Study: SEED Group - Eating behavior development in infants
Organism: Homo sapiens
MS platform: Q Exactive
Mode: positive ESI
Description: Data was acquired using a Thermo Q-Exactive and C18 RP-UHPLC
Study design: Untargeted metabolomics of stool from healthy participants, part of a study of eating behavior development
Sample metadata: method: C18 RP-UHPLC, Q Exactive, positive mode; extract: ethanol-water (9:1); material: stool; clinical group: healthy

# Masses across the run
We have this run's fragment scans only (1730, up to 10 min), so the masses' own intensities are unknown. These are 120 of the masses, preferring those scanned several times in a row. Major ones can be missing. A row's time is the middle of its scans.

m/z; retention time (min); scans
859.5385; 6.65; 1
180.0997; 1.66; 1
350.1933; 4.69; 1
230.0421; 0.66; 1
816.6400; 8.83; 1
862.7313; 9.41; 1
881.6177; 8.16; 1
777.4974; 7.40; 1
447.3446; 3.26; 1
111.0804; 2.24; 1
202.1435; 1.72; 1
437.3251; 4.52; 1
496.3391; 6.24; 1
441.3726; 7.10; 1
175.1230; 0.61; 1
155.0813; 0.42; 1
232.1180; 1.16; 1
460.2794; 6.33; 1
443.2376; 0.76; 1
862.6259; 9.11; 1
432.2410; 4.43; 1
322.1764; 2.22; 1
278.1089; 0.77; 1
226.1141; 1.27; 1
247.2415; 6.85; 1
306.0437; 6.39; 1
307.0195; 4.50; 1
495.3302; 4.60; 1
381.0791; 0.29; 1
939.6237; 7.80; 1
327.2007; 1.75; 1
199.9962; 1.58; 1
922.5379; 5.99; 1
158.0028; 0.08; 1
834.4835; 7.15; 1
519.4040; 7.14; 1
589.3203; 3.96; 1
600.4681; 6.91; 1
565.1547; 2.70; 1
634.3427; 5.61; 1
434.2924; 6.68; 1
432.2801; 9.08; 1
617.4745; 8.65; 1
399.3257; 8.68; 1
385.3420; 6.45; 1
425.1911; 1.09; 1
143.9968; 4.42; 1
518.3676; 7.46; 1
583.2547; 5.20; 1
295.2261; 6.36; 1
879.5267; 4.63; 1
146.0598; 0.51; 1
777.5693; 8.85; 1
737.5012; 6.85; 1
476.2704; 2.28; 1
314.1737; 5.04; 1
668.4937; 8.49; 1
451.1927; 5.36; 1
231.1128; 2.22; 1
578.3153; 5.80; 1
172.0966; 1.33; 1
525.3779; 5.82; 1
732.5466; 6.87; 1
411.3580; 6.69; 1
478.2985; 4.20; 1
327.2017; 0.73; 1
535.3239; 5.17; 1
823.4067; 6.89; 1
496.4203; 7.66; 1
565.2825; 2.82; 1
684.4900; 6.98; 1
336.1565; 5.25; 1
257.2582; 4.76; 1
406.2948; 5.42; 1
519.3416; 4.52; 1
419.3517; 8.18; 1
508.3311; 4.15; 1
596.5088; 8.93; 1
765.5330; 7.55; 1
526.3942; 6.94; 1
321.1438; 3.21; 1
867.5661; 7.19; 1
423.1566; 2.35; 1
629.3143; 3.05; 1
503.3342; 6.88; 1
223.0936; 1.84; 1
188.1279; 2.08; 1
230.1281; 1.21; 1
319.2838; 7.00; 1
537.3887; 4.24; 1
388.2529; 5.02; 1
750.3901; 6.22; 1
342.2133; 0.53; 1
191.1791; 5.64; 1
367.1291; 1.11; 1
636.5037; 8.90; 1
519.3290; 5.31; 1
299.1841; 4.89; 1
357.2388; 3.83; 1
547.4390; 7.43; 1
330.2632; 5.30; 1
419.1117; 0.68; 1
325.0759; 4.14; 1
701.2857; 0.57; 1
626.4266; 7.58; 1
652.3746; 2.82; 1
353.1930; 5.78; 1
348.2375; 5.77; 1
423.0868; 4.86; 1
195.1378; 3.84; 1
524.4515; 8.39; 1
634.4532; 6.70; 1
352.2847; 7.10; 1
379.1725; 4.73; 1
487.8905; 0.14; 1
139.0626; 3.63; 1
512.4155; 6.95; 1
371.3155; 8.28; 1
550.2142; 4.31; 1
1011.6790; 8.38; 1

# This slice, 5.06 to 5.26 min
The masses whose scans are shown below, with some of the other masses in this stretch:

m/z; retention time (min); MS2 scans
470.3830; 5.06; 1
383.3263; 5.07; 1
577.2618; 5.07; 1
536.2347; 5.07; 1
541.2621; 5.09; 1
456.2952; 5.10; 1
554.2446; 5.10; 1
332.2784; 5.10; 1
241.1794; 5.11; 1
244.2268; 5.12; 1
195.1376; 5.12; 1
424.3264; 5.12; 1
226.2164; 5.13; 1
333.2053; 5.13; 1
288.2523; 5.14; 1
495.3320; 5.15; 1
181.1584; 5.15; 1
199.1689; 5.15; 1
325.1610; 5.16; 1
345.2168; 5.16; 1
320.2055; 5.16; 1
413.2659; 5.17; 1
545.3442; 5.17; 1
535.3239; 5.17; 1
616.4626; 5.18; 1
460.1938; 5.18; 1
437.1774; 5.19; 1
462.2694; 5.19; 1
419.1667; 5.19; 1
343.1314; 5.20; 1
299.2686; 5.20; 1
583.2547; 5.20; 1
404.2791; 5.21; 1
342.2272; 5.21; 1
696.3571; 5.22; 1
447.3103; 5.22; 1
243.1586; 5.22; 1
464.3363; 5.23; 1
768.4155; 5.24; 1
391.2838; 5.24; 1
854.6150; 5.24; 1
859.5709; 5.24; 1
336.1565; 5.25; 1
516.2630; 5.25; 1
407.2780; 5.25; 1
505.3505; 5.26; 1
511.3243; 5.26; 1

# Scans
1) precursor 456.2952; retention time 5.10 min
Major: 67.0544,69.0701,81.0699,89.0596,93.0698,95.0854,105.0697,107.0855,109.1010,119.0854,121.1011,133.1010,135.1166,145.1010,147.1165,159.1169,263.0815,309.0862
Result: C24H42NO7+; most likely C24H38O7 as [M+NH4]+. No structure assigned.
Fragment ions:
159.1169 = C12H15+
147.1165 = C11H15+
145.1010 = C11H13+
135.1166 = C10H15+
119.0854 = C9H11+
109.1010 = C8H13+
107.0855 = C8H11+
105.0697 = C8H9+
95.0854 = C7H11+
93.0698 = C7H9+
81.0699 = C6H9+
69.0701 = C5H9+
67.0544 = C5H7+

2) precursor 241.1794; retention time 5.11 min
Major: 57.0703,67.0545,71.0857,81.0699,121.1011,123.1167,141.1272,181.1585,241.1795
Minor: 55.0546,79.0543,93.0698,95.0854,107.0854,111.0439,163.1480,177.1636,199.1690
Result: Ion formula C14H25O3+; adduct and structure open.
Fragment ions:
241.1795 = precursor
199.1690 = C12H23O2+ (loss of C2H2O)
181.1585 = C12H21O+ (loss of C2H4O2)
177.1636 = C13H21+ (loss of CH2O2 + H2O)
163.1480 = C12H19+ (loss of C2H6O3)
141.1272 = C9H17O+ (loss of C5H8O2)
123.1167 = C9H15+ (loss of C5H10O3)
111.0439 = C6H7O2+ (loss of C8H18O)
107.0854 = C8H11+ (loss of C6H14O3)
95.0854 = C7H11+ (loss of C7H14O3)
93.0698 = C7H9+ (loss of C7H16O3)
81.0699 = C6H9+ (loss of C8H16O3)
79.0543 = C6H7+ (loss of C8H18O3)
71.0857 = C5H11+ (loss of C9H14O3)
67.0545 = C5H7+ (loss of C9H18O3)
57.0703 = C4H9+ (loss of C10H16O3)
55.0546 = C4H7+ (loss of C10H18O3)

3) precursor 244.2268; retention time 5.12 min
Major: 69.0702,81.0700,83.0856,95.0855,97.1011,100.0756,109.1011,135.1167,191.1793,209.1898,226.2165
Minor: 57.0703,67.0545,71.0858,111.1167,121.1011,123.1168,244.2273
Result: Ion formula C14H30NO2+; adduct and structure open.
Fragment ions:
244.2273 = precursor
226.2165 = C14H28NO+ (loss of H2O)
209.1898 = C14H25O+ (loss of H2O + NH3)
191.1793 = C14H23+ (loss of 2 H2O + NH3)
123.1168 = C9H15+
111.1167 = C8H15+ (loss of C6H15NO2)
109.1011 = C8H13+
100.0756 = C5H10NO+ (loss of C9H20O)
97.1011 = C7H13+ (loss of C7H17NO2)
95.0855 = C7H11+
83.0856 = C6H11+ (loss of C8H19NO2)
81.0700 = C6H9+
71.0858 = C5H11+ (loss of C9H19NO2)
69.0702 = C5H9+ (loss of C9H21NO2)
67.0545 = C5H7+
57.0703 = C4H9+ (loss of C10H21NO2)
Chance of each structure for C14H29NO2 [M+H]+:
3-hydroxytetradecanamide, CCCCCCCCCCCC(O)CC(N)=O, p=0.20
other, p=0.80

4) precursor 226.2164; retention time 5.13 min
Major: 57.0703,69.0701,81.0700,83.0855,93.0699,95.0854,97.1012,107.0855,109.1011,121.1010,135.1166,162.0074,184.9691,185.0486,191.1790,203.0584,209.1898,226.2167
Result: Ion formula C14H28NO+; adduct and structure open.
Fragment ions:
226.2167 = precursor
209.1898 = C14H25O+ (loss of NH3)
191.1790 = C14H23+ (loss of H2O + NH3)
109.1011 = C8H13+ (loss of C6H15NO)
107.0855 = C8H11+
97.1012 = C7H13+ (loss of C7H15NO)
95.0854 = C7H11+ (loss of C7H17NO)
93.0699 = C7H9+
83.0855 = C6H11+ (loss of C8H17NO)
81.0700 = C6H9+ (loss of C8H19NO)
69.0701 = C5H9+ (loss of C9H19NO)
57.0703 = C4H9+ (loss of C10H19NO)

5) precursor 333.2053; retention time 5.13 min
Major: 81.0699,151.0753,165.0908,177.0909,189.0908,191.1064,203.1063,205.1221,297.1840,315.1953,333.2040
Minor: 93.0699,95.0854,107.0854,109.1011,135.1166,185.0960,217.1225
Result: C20H29O4+; most likely C20H28O4 as [M+H]+. No structure assigned.
Fragment ions:
333.2040 = precursor
315.1953 = C20H27O3+ (loss of H2O)
297.1840 = C20H25O2+ (loss of 2 H2O)
217.1225 = C14H17O2+ (loss of C6H12O2)
205.1221 = C13H17O2+ (loss of C7H12O2)
203.1063 = C13H15O2+ (loss of C7H14O2)
191.1064 = C12H15O2+ (loss of C8H14O2)
189.0908 = C12H13O2+ (loss of C8H16O2)
185.0960 = C13H13O+ (loss of C7H16O3)
177.0909 = C11H13O2+ (loss of C9H16O2)
165.0908 = C10H13O2+ (loss of C10H16O2)
151.0753 = C9H11O2+ (loss of C11H18O2)
135.1166 = C10H15+ (loss of C10H14O4)
109.1011 = C8H13+
107.0854 = C8H11+
95.0854 = C7H11+
93.0699 = C7H9+
81.0699 = C6H9+
Chance of each structure for C20H28O4 [M+H]+:
7'-carboxy-gamma-tocotrienol, CC(=CCCC1(C)CCc2cc(O)c(C)c(C)c2O1)CCC(=O)O, p=0.39
CCOC(=O)C(C)=CCCC1(C)CCc2cc(O)c(C)c(C)c2O1, p=0.11
other, p=0.50

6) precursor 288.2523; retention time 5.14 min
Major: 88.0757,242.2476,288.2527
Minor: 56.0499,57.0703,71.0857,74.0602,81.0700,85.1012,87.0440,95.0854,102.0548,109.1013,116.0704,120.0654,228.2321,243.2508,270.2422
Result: C16H34NO3+; most likely C16H33NO3 as [M+H]+. No structure assigned. Likely class: Carboxylic acids and derivatives.
Fragment ions:
288.2527 = precursor
270.2422 = C16H32NO2+ (loss of H2O)
242.2476 = C15H32NO+ (loss of CH2O2)
228.2321 = C14H30NO+ (loss of C2H4O2)
120.0654 = C4H10NO3+ (loss of C12H24)
102.0548 = C4H8NO2+ (loss of C12H26O)
95.0854 = C7H11+
88.0757 = C4H10NO+
87.0440 = C4H7O2+
81.0700 = C6H9+
74.0602 = C3H8NO+
71.0857 = C5H11+
57.0703 = C4H9+
56.0499 = C3H6N+
Chance of each structure for C16H33NO3 [M+H]+:
2-[dodecyl(2-hydroxyethyl)amino]acetic acid, CCCCCCCCCCCCN(CCO)CC(=O)O, p=0.25
other, p=0.75

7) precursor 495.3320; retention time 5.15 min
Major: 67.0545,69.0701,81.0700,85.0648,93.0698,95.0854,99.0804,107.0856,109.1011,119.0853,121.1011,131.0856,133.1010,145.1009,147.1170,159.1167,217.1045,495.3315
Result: Ion formula C28H47O7+; adduct and structure open.
Fragment ions:
495.3315 = precursor
159.1167 = C12H15+
147.1170 = C11H15+
145.1009 = C11H13+
131.0856 = C10H11+
119.0853 = C9H11+
109.1011 = C8H13+
107.0856 = C8H11+
99.0804 = C6H11O+
95.0854 = C7H11+
93.0698 = C7H9+
85.0648 = C5H9O+
81.0700 = C6H9+
69.0701 = C5H9+
67.0545 = C5H7+
Chance of each structure for C28H46O7 [M+H]+:
Pladienolide A, CCC(O)C(C)C1OC1CC(C)C=CC=C(C)C1OC(=O)CC(O)CCC(C)(O)C(O)C=CC1C, p=0.10
CCC(O)C(C)C1OC1CC(C)C=CC=CC1OC(=O)C(C)C(O)CCC(C)(O)C(O)C=CC1C, p=0.07
CCC(O)C(C)C1OC1CC(C)(O)C=CC=C(C)C1OC(=O)CC(O)CCC(C)(O)CC=CC1C, p=0.04
CCC(O)C(C)C1OC1CC(C)C=CC=C(C)C1OC(=O)CC(O)CCC(C)(O)CCC(=O)C1C, p=0.03
other, p=0.76

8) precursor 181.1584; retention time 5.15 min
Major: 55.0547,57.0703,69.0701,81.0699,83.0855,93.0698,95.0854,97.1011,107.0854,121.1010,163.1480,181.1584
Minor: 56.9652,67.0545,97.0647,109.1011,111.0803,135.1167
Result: Ion formula C12H21O+; adduct and structure open.
Fragment ions:
181.1584 = precursor
163.1480 = C12H19+ (loss of H2O)
135.1167 = C10H15+ (loss of C2H6O)
111.0803 = C7H11O+ (loss of C5H10)
109.1011 = C8H13+ (loss of C4H8O)
107.0854 = C8H11+ (loss of C4H10O)
97.1011 = C7H13+ (loss of C5H8O)
97.0647 = C6H9O+ (loss of C6H12)
95.0854 = C7H11+ (loss of C5H10O)
93.0698 = C7H9+ (loss of C5H12O)
83.0855 = C6H11+ (loss of C6H10O)
81.0699 = C6H9+ (loss of C6H12O)
69.0701 = C5H9+ (loss of C7H12O)
67.0545 = C5H7+ (loss of C7H14O)
57.0703 = C4H9+ (loss of C8H12O)
55.0547 = C4H7+ (loss of C8H14O)

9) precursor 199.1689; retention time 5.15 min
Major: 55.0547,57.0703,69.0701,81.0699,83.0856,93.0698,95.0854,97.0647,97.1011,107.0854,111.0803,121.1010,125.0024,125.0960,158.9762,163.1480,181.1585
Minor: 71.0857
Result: Ion formula C12H23O2+; adduct and structure open.
Fragment ions:
181.1585 = C12H21O+ (loss of H2O)
163.1480 = C12H19+ (loss of 2 H2O)
125.0960 = C8H13O+ (loss of C4H10O)
111.0803 = C7H11O+ (loss of C5H12O)
107.0854 = C8H11+
97.1011 = C7H13+ (loss of C5H10O2)
97.0647 = C6H9O+ (loss of C6H14O)
95.0854 = C7H11+ (loss of C5H12O2)
93.0698 = C7H9+
83.0856 = C6H11+ (loss of C6H12O2)
81.0699 = C6H9+ (loss of C6H14O2)
71.0857 = C5H11+ (loss of C7H12O2)
69.0701 = C5H9+ (loss of C7H14O2)
57.0703 = C4H9+ (loss of C8H14O2)
55.0547 = C4H7+ (loss of C8H16O2)
Chance of each structure:
5-Dodecanolide, CCCCCCCC1CCCC(=O)O1 as [M+H]+, p=0.09
3-hydroxylauric acid, CCCCCCCCCC(O)CC(=O)O as [M+H-H2O]+, p=0.06
12-Hydroxy lauric acid, O=C(O)CCCCCCCCCCCO as [M+H-H2O]+, p=0.04
other, p=0.81

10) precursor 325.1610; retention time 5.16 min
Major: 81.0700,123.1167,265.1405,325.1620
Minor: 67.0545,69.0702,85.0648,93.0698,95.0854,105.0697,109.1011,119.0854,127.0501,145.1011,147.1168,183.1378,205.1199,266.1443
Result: C15H26NaO6+; most likely C15H26O6 as [M+Na]+. No structure assigned. Likely class: Carboxylic acids and derivatives.
Fragment ions:
325.1620 = precursor
265.1405 = C13H22NaO4+ (loss of C2H4O2)
205.1199 = C11H18NaO2+ (loss of C4H8O4)
183.1378 = C11H19O2+ (loss of C4H7NaO4)
147.1168 = C11H15+
145.1011 = C11H13+
123.1167 = C9H15+
119.0854 = C9H11+
109.1011 = C8H13+
105.0697 = C8H9+
95.0854 = C7H11+
93.0698 = C7H9+
85.0648 = C5H9O+
81.0700 = C6H9+
69.0702 = C5H9+
67.0545 = C5H7+
Chance of each structure for C15H26O6 [M+Na]+:
(3,6-diacetyloxy-2,4-dimethylheptyl) acetate, CC(=O)OCC(C)C(OC(C)=O)C(C)CC(C)OC(C)=O, p=0.05
[(3R,4S,6R)-4,6-diacetyloxy-7-methyloctan-3-yl] acetate, CCC(OC(C)=O)C(CC(OC(C)=O)C(C)C)OC(C)=O, p=0.04
CCCCCC(OC(C)=O)C(CCOC(C)=O)OC(C)=O (in silico), p=0.03
other, p=0.88

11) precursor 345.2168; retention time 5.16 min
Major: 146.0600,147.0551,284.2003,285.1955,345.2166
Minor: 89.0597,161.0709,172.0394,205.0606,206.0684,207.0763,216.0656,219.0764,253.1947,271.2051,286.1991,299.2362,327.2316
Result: C20H29N2O3+; most likely C20H28N2O3 as [M+H]+. No structure assigned.
Fragment ions:
345.2166 = precursor
285.1955 = C18H25N2O+ (loss of C2H4O2)
284.2003 = C19H26NO+ (loss of CH3NO2)
271.2051 = C19H27O+ (loss of CH2N2O2)
253.1947 = C19H25+ (loss of CH4N2O3)
219.0764 = C11H11N2O3+ (loss of C9H18)
216.0656 = C12H10NO3+ (loss of C8H19N)
207.0763 = C10H11N2O3+ (loss of C10H18)
206.0684 = C10H10N2O3+•
205.0606 = C10H9N2O3+ (loss of C10H20)
172.0394 = C10H6NO2+ (loss of C10H23NO)
161.0709 = C9H9N2O+ (loss of C11H20O2)
147.0551 = C8H7N2O+ (loss of C12H22O2)
146.0600 = C9H8NO+ (loss of C11H21NO2)

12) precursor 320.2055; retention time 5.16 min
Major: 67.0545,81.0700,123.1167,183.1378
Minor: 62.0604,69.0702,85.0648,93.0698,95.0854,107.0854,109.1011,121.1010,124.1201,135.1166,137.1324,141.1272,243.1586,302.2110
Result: Comes out with scan 10, and the two masses fit one molecule, C15H26O6, as [M+Na]+ there and [M+NH4]+ here. So this ion is probably C15H30NO6+.
Fragment ions:
243.1586 = C13H23O4+ (loss of C2H7NO2)
183.1378 = C11H19O2+ (loss of C4H11NO4)
141.1272 = C9H17O+ (loss of C6H13NO5)
137.1324 = C10H17+ (loss of C5H13NO6)
135.1166 = C10H15+
123.1167 = C9H15+ (loss of C6H15NO6)
109.1011 = C8H13+
107.0854 = C8H11+
95.0854 = C7H11+
93.0698 = C7H9+
85.0648 = C5H9O+
81.0700 = C6H9+
69.0702 = C5H9+
67.0545 = C5H7+
Chance of each structure for C15H26O6 [M+NH4]+:
2,2-bis(acetyloxymethyl)heptyl acetate, CCCCCC(COC(C)=O)(COC(C)=O)COC(C)=O, p=0.32
(6,7-diacetyloxy-5-ethylheptyl) acetate, CCC(CCCCOC(C)=O)C(COC(C)=O)OC(C)=O, p=0.04
CCCCCCC(OC(C)=O)C(COC(C)=O)OC(C)=O (in silico), p=0.04
other, p=0.60

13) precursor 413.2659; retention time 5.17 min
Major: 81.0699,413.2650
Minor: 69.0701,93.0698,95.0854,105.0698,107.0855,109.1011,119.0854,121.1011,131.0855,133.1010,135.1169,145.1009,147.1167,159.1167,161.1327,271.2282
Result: C24H38NaO4+; most likely C24H38O4 as [M+Na]+. No structure assigned.
Fragment ions:
413.2650 = precursor
161.1327 = C12H17+
159.1167 = C12H15+
147.1167 = C11H15+
145.1009 = C11H13+
135.1169 = C10H15+
131.0855 = C10H11+
119.0854 = C9H11+
109.1011 = C8H13+
107.0855 = C8H11+
105.0698 = C8H9+
95.0854 = C7H11+
93.0698 = C7H9+
81.0699 = C6H9+
69.0701 = C5H9+
Chance of each structure for C24H38O4 [M+Na]+:
3a,7k-chenodeoxy-cholic-acid, CC(CCC(=O)O)C1CCC2C3C(=O)CC4CC(O)CCC4(C)C3CCC12C, p=0.13
CC(CCC(=O)O)C1CCC2C3CC(=O)C4CC(O)CCC4(C)C3CCC12C, p=0.07
other, p=0.80

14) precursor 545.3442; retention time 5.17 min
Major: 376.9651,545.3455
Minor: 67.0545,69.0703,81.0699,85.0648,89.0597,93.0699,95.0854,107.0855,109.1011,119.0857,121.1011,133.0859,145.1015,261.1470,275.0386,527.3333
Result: Neutral losses: H2O to 527.3333. By mass alone: 145.1015 C11H13+, 119.0857 C9H11+, 109.1011 C8H13+, 107.0855 C8H11+, 95.0854 C7H11+, 93.0699 C7H9+, 89.0597 C4H9O2+, 85.0648 C5H9O+, 81.0699 C6H9+, 69.0703 C5H9+, 67.0545 C5H7+. Possible markers: 89.0597 (polyethylene glycol unit).

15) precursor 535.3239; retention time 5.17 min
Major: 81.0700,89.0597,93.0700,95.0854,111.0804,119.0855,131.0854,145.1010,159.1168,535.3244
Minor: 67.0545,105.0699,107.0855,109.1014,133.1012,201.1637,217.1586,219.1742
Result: By mass alone: 159.1168 C12H15+, 145.1010 C11H13+, 131.0854 C10H11+, 119.0855 C9H11+, 111.0804 C7H11O+, 109.1014 C8H13+, 107.0855 C8H11+, 105.0699 C8H9+, 95.0854 C7H11+, 93.0700 C7H9+, 89.0597 C4H9O2+, 81.0700 C6H9+, 67.0545 C5H7+. Possible markers: 89.0597 (polyethylene glycol unit). Candidate ion formulas, none certain: C25H47N2O10+, score 0.10.

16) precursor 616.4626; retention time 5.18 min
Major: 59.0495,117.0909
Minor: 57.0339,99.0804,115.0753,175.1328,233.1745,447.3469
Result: [M+NH4]+ of C30H62O11, probably PPG (10), CC(O)COC(C)COC(C)COC(C)COC(C)COC(C)COC(C)COC(C)COC(C)COC(C)CO. Likely class: Organooxygen compounds.
Fragment ions:
233.1745 = C12H25O4+
175.1328 = C9H19O3+
117.0909 = C6H13O2+
115.0753 = C6H11O2+
59.0495 = C3H7O+
57.0339 = C3H5O+
Chance of each structure for C30H62O11 [M+NH4]+:
PPG (10), CC(O)COC(C)COC(C)COC(C)COC(C)COC(C)COC(C)COC(C)COC(C)COC(C)CO, p=0.81
CC(O)COC(C)COC(C)COC(C)COC(C)COCC(C)OCC(C)OCC(C)OCC(C)OCC(C)O, p=0.06
other, p=0.13

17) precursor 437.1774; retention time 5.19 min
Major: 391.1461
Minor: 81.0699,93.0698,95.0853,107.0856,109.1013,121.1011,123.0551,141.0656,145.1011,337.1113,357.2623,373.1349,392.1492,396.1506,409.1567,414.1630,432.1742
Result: By mass alone: 141.0656 C6H9N2O2+, 123.0551 C6H7N2O+.

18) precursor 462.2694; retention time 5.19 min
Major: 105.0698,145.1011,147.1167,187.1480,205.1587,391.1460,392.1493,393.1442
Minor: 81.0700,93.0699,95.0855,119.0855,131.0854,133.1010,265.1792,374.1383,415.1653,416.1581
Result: C22H40NO9+; most likely C22H36O9 as [M+NH4]+. No structure assigned. Likely class: Carboxylic acids and derivatives.
Fragment ions:
265.1792 = C16H25O3+ (loss of C6H15NO6)
205.1587 = C14H21O+
187.1480 = C14H19+
147.1167 = C11H15+
145.1011 = C11H13+
131.0854 = C10H11+
119.0855 = C9H11+
105.0698 = C8H9+
95.0855 = C7H11+
93.0699 = C7H9+
81.0700 = C6H9+

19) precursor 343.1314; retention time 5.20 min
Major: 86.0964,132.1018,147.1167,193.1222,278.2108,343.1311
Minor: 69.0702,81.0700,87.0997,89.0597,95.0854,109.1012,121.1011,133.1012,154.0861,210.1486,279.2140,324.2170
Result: By mass alone: 154.0861 C8H12NO2+, 147.1167 C11H15+, 132.1018 C6H14NO2+, 109.1012 C8H13+, 95.0854 C7H11+, 89.0597 C4H9O2+, 86.0964 C5H12N+, 81.0700 C6H9+, 69.0702 C5H9+. Possible markers: 86.0964 (leucine or isoleucine immonium).

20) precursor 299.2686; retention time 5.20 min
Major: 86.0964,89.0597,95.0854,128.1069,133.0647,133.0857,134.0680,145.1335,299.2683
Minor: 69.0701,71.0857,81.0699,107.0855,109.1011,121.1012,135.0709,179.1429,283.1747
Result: C17H35N2O2+; most likely C17H34N2O2 as [M+H]+. No structure assigned.
Fragment ions:
299.2683 = precursor
145.1335 = C7H17N2O+ (loss of C10H18O)
133.0647 = C9H9O+
128.1069 = C7H14NO+ (loss of C10H21NO)
109.1011 = C8H13+ (loss of C9H22N2O2)
107.0855 = C8H11+
95.0854 = C7H11+
86.0964 = C5H12N+
81.0699 = C6H9+
71.0857 = C5H11+
69.0701 = C5H9+
Chance of each structure for C17H34N2O2 [M+H]+:
CCCCCCCCCC(=O)NCCCCCNC(C)=O (in silico), p=0.17
other, p=0.83

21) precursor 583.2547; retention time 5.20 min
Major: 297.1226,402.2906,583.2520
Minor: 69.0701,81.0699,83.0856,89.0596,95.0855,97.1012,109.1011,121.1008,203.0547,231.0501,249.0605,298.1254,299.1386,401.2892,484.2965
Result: Ion formula probably C33H35N4O6+.
Fragment ions:
583.2520 = precursor
299.1386 = C17H19N2O3+
297.1226 = C17H17N2O3+
231.0501 = C10H7N4O3+
203.0547 = C8H11O6+
109.1011 = C8H13+
97.1012 = C7H13+
95.0855 = C7H11+
83.0856 = C6H11+
81.0699 = C6H9+
69.0701 = C5H9+

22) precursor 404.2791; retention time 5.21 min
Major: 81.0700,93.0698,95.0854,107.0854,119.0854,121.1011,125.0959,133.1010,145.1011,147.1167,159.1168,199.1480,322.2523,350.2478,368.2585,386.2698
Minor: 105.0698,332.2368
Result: C24H38NO4+; most likely C24H37NO4 as [M+H]+. No structure assigned. Likely class: Steroids and steroid derivatives.
Fragment ions:
386.2698 = C24H36NO3+ (loss of H2O)
368.2585 = C24H34NO2+ (loss of 2 H2O)
350.2478 = C24H32NO+ (loss of 3 H2O)
332.2368 = C24H30N+
322.2523 = C23H32N+
199.1480 = C15H19+
159.1168 = C12H15+
147.1167 = C11H15+
145.1011 = C11H13+
125.0959 = C8H13O+
119.0854 = C9H11+
107.0854 = C8H11+
105.0698 = C8H9+
95.0854 = C7H11+
93.0698 = C7H9+
81.0700 = C6H9+

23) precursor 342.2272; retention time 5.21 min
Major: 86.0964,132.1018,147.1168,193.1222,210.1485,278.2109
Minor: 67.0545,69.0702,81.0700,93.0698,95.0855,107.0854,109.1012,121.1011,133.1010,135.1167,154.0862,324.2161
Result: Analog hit: JA-L-Ile | CCC=CCC1C(=O)CCC1CC(=O)NC(C(=O)O)C(C)CC | [M+H]+ | delta +18.0106 | +H2O. 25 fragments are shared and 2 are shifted. That gives C18H32NO5+. The scaffold is a hypothesis.
Fragment ions:
324.2161 = C18H30NO4+ (loss of H2O)
278.2109 = C17H28NO2+ (loss of CH2O2 + H2O)
210.1485 = C12H20NO2+ (loss of C6H12O3)
193.1222 = C12H17O2+ (loss of C6H15NO3)
147.1168 = C11H15+ (loss of C7H17NO5)
132.1018 = C6H14NO2+
109.1012 = C8H13+
107.0854 = C8H11+
95.0855 = C7H11+
93.0698 = C7H9+
86.0964 = C5H12N+
81.0700 = C6H9+
69.0702 = C5H9+
67.0545 = C5H7+

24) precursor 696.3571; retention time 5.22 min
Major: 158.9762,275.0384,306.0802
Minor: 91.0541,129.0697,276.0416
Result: By mass alone: 129.0697 C10H9+, 91.0541 C7H7+.

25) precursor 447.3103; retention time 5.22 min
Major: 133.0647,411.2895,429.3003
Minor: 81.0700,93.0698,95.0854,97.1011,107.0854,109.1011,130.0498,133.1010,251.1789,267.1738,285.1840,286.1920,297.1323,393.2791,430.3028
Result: Ion formula C27H43O5+; adduct and structure open. Likely class: Steroids and steroid derivatives.
Fragment ions:
429.3003 = C27H41O4+ (loss of H2O)
411.2895 = C27H39O3+ (loss of 2 H2O)
393.2791 = C27H37O2+ (loss of 3 H2O)
286.1920 = C19H26O2+•
285.1840 = C19H25O2+ (loss of C8H18O3)
133.0647 = C9H9O+
109.1011 = C8H13+
107.0854 = C8H11+
97.1011 = C7H13+
95.0854 = C7H11+
93.0698 = C7H9+
81.0700 = C6H9+

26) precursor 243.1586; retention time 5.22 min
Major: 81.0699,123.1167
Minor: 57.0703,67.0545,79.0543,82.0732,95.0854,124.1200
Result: C13H23O4+; most likely C13H22O4 as [M+H]+. No structure assigned.
Fragment ions:
123.1167 = C9H15+ (loss of C4H8O4)
95.0854 = C7H11+ (loss of C6H12O4)
81.0699 = C6H9+ (loss of C7H14O4)
67.0545 = C5H7+ (loss of C8H16O4)

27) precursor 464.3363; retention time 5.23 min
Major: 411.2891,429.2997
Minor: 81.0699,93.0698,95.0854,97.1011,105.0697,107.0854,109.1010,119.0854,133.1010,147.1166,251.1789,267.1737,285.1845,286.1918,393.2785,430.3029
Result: C27H46NO5+; most likely C27H42O5 as [M+NH4]+. No structure assigned. Likely class: Steroids and steroid derivatives.
Fragment ions:
429.2997 = C27H41O4+ (loss of H2O + NH3)
411.2891 = C27H39O3+ (loss of 2 H2O + NH3)
393.2785 = C27H37O2+
147.1166 = C11H15+
109.1010 = C8H13+
95.0854 = C7H11+
81.0699 = C6H9+

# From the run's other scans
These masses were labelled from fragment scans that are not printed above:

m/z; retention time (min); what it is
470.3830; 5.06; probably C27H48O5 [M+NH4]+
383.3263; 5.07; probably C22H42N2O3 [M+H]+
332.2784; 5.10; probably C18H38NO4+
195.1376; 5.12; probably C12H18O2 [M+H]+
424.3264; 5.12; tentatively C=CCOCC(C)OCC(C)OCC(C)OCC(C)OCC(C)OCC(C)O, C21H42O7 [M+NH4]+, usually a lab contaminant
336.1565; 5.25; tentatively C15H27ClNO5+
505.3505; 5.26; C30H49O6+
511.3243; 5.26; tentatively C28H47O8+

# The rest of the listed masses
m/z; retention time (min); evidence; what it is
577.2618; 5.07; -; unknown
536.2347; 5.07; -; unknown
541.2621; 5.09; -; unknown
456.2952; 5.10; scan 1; probably C24H38O7 [M+NH4]+
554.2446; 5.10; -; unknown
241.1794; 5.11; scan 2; C14H25O3+
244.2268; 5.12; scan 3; C14H30NO2+
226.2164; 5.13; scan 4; C14H28NO+
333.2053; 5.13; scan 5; probably C20H28O4 [M+H]+
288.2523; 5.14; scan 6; probably C16H33NO3 [M+H]+
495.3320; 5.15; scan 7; C28H47O7+
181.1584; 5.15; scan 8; C12H21O+
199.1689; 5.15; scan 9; C12H23O2+
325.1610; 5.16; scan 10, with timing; probably [M+Na]+ of the molecule that gives 320.2055 (C15H26O6)
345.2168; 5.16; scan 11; probably C20H28N2O3 [M+H]+
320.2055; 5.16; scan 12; probably C15H26O6 [M+NH4]+
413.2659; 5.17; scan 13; probably C24H38O4 [M+Na]+
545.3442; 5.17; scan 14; unknown
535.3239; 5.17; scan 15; unknown
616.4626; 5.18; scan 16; likely PPG (10), C30H62O11 [M+NH4]+, usually a lab contaminant
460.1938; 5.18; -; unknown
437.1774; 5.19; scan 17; unknown
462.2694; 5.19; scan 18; probably C22H36O9 [M+NH4]+
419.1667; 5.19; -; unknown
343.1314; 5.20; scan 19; unknown
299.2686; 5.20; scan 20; probably C17H34N2O2 [M+H]+
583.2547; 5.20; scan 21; tentatively C33H35N4O6+
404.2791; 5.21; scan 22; probably C24H37NO4 [M+H]+
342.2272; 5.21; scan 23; C18H32NO5+
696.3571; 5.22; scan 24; unknown
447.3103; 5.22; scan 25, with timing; probably [M+H]+ of the molecule that gives 464.3363 (C27H42O5)
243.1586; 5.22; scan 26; probably C13H22O4 [M+H]+
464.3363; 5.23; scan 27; probably C27H42O5 [M+NH4]+
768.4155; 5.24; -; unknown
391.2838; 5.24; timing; probably [M+H]+ of the molecule that gives 413.2659 (C24H38O4)
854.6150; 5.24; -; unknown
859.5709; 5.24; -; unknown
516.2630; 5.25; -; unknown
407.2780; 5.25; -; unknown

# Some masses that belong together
- At 5.16 min, 2 masses probably come from one molecule, C15H26O6: 320.2055 [M+NH4]+ and 325.1610 [M+Na]+.
- At 5.17 min, 2 masses probably come from one molecule, C24H38O4: 413.2659 [M+Na]+ and 391.2838 [M+H]+.
- At 5.23 min, 2 masses probably come from one molecule, C27H42O5: 464.3363 [M+NH4]+ and 447.3103 [M+H]+.